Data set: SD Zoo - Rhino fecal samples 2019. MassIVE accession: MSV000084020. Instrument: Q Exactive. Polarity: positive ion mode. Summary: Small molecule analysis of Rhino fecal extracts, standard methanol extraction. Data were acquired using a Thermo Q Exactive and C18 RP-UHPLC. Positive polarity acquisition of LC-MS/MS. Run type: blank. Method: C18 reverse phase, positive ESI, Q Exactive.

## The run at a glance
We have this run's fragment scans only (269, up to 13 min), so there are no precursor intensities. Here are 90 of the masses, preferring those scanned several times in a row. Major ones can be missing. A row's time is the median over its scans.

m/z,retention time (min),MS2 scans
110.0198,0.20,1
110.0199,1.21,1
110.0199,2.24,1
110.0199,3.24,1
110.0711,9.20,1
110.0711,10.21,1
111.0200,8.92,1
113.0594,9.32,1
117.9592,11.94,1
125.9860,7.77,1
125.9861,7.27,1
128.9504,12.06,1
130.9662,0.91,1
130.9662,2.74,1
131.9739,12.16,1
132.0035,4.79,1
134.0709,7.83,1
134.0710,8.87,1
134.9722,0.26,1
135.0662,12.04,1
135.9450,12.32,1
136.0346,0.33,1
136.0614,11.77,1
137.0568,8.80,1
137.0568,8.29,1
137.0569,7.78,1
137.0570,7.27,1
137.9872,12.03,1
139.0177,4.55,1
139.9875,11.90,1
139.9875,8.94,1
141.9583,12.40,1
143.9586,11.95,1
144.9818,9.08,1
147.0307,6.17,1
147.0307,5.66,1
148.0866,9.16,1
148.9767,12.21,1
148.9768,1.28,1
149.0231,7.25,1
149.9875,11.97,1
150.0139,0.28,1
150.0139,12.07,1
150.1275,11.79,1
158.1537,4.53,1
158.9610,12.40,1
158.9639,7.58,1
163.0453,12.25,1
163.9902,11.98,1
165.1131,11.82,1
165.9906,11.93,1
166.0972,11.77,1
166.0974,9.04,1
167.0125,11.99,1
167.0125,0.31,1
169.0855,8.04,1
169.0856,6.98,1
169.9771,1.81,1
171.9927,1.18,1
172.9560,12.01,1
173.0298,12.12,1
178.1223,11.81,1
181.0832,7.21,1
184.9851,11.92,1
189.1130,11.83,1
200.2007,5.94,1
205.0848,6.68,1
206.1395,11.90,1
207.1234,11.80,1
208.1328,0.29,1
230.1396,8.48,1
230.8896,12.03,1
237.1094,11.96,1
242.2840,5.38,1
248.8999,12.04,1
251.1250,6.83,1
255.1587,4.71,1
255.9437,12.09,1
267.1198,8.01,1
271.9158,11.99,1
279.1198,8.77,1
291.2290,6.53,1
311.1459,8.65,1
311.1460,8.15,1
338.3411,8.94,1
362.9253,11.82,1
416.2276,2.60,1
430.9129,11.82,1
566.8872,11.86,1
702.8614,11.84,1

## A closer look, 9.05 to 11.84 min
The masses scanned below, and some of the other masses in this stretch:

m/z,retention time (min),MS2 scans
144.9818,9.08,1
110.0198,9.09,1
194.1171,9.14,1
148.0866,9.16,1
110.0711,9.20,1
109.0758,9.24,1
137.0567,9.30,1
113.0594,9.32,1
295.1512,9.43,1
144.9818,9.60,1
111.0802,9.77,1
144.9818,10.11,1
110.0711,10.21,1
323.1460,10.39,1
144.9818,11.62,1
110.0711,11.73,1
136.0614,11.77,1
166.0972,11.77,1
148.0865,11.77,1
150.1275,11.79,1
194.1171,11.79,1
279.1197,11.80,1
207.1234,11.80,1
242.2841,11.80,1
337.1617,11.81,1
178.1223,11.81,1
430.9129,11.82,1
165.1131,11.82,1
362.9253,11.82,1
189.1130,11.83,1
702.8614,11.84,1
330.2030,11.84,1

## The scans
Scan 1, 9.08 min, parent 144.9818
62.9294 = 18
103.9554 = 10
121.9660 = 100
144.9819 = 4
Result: Likely inorganic or metal-containing ion. Confidence 0.80.

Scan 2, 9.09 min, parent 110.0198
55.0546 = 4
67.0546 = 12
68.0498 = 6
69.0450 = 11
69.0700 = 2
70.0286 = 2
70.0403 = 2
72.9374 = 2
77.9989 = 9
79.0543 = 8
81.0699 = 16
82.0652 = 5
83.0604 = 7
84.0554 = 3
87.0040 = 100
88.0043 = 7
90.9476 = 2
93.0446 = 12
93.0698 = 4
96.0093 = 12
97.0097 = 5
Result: No confident formula. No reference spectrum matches.

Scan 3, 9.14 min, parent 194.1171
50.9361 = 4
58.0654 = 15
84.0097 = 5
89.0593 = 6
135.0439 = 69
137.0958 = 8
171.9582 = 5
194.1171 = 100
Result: Tentative composition C11H16NO2+. Confidence 0.66.
Peaks: m/z 58.0654 C3H8N+; m/z 135.0439 C8H7O2+ loss of C3H9N; m/z 137.0958 C9H13O+ loss of C2H3NO; m/z 194.1171 C11H16NO2+ precursor
Structure candidates for C11H16NO2 [M]+, most likely first: (3-carboxyphenyl)methyl-trimethylazanium, C[N+](C)(C)Cc1cccc(C(=O)O)c1, p=0.46; (4-carboxyphenyl)methyl-trimethylazanium, C[N+](C)(C)Cc1ccc(C(=O)O)cc1, p=0.05; other, p=0.49

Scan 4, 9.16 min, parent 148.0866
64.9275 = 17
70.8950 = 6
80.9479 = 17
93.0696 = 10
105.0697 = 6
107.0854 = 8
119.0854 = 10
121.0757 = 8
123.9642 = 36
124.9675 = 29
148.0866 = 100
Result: Tentative composition C8H10N3+. This scan alone may not settle the call.

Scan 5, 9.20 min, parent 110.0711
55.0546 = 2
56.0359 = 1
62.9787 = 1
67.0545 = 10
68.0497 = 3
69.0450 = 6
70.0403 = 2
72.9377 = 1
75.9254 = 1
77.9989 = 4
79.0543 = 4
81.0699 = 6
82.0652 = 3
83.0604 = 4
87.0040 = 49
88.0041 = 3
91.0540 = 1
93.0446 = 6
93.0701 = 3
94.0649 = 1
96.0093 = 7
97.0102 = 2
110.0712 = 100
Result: Ion C5H8N3+, likely [M+H]+ of C5H7N3; structure open.

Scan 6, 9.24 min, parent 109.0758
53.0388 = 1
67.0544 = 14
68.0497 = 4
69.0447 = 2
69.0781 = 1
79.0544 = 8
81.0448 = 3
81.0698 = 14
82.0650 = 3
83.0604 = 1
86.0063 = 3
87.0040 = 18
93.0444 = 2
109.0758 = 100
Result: Ion C6H9N2+, likely [M+H]+ of C6H8N2; structure open.

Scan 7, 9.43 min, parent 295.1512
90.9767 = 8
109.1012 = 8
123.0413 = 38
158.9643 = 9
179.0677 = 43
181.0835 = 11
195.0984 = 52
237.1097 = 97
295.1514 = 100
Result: Ion C14H24NaO5+, likely [M+Na]+ of C14H24O5; structure open. Confidence 0.82.
Peaks: m/z 109.1012 C8H13+; m/z 123.0413 C5H8NaO2+; m/z 179.0677 C8H12NaO3+; m/z 181.0835 C8H14NaO3+; m/z 195.0984 C9H16NaO3+; m/z 237.1097 C11H18NaO4+ loss of C3H6O; m/z 295.1514 C14H24NaO5+ precursor
Structure candidates for C14H24O5 [M+Na]+, most likely first: CC(CC1COC(C)(C)O1)C1OC(C)(C)OC1C=O, p=0.10; CC=CC1OC(C)(C)OC1C(O)C1COC(C)(C)O1, p=0.05; other, p=0.85

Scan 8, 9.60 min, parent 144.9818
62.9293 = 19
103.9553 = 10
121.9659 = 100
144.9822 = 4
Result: Likely inorganic or metal-containing ion. Confidence 0.80.

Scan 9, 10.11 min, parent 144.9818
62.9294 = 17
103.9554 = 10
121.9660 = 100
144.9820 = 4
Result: Likely inorganic or metal-containing ion. Confidence 0.80.

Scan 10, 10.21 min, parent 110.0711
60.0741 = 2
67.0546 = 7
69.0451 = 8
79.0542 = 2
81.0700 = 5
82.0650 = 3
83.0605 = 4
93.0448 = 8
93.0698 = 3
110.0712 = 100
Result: Composition C5H8N3+; not identified further.

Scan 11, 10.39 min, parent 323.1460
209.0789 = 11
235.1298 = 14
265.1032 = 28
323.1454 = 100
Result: Composition C15H24NaO6+; not identified further. This scan alone may not settle the call.

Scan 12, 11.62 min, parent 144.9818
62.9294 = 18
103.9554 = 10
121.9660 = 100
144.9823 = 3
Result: Likely inorganic or metal-containing ion. Confidence 0.80.

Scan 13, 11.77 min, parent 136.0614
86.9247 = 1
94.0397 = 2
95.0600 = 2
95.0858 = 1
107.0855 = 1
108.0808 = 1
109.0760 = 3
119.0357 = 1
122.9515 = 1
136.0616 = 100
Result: Composition C5H6N5+; not identified further.

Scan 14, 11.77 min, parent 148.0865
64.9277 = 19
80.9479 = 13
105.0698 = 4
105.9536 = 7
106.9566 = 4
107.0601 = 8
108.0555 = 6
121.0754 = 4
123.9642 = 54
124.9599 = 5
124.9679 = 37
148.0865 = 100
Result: Tentative composition C8H10N3+. Much of the strong signal is not assigned to this ion.

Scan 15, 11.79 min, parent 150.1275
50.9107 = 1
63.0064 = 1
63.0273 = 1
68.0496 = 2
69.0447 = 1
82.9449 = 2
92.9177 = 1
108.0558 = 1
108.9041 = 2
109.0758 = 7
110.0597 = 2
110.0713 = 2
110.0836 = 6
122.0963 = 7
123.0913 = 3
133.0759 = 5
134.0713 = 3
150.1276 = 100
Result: Composition C10H16N+; not identified further.

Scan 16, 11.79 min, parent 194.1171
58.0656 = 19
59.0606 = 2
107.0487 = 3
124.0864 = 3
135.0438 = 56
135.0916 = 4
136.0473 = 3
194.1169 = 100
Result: Tentatively (4-carboxyphenyl)methyl-trimethylazanium, C[N+](C)(C)Cc1ccc(C(=O)O)cc1 (C11H16NO2, [M]+). Confidence 0.57.
Peaks: m/z 58.0656 C3H8N+; m/z 107.0487 C7H7O+ loss of C4H9NO; m/z 135.0438 C8H7O2+ loss of C3H9N; m/z 194.1169 C11H16NO2+ precursor
Structure candidates for C11H16NO2 [M]+, most likely first: (4-carboxyphenyl)methyl-trimethylazanium, C[N+](C)(C)Cc1ccc(C(=O)O)cc1, p=0.57; (3-carboxyphenyl)methyl-trimethylazanium, C[N+](C)(C)Cc1cccc(C(=O)O)c1, p=0.06; other, p=0.37

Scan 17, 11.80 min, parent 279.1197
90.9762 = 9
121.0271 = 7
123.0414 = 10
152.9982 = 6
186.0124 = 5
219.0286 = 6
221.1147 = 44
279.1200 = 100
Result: Tentative composition C13H20NaO5+. This scan alone may not settle the call. Confidence 0.70.
Peaks: m/z 123.0414 C5H8NaO2+; m/z 221.1147 C11H18NaO3+ loss of C2H2O2; m/z 279.1200 C13H20NaO5+ precursor

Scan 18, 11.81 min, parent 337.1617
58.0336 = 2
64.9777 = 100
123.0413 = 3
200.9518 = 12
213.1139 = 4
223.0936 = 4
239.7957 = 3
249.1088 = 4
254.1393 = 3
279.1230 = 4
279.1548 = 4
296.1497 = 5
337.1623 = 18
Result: Tentative composition C16H26NaO6+. This spectrum alone may not be enough to confirm it. Much of the strong signal is not assigned to this ion.

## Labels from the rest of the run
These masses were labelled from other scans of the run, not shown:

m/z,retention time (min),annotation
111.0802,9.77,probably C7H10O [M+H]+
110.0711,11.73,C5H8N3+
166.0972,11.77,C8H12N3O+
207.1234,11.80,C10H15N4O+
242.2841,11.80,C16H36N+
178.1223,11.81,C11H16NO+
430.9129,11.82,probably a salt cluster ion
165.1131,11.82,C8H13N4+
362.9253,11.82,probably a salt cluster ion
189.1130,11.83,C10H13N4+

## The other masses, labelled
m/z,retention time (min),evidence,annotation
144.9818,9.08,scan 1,probably an inorganic or metal-containing ion
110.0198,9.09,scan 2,no label
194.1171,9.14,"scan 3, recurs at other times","tentatively C11H16NO2+ (perhaps background, or a peak's tail)"
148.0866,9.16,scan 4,tentatively C8H10N3+
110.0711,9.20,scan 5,probably C5H7N3 [M+H]+
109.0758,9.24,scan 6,probably C6H8N2 [M+H]+
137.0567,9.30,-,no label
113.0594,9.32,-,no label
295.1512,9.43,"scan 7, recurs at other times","probably C14H24O5 [M+Na]+ (perhaps background, or a peak's tail)"
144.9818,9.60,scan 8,probably an inorganic or metal-containing ion
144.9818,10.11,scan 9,probably an inorganic or metal-containing ion
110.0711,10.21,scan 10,probably C5H8N3+
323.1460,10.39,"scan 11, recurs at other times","probably C15H24NaO6+ (perhaps background, or a peak's tail)"
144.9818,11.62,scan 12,probably an inorganic or metal-containing ion
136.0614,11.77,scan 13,probably C5H6N5+
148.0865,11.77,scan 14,tentatively C8H10N3+ (the spectrum may be mixed)
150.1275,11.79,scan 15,probably C10H16N+
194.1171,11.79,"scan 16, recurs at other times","tentatively (4-carboxyphenyl)methyl-trimethylazanium, C11H16NO2 [M]+, usually a lab contaminant (perhaps background, or a peak's tail)"
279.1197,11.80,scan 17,tentatively C13H20NaO5+
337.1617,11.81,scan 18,tentatively C16H26NaO6+ (the spectrum may be mixed)
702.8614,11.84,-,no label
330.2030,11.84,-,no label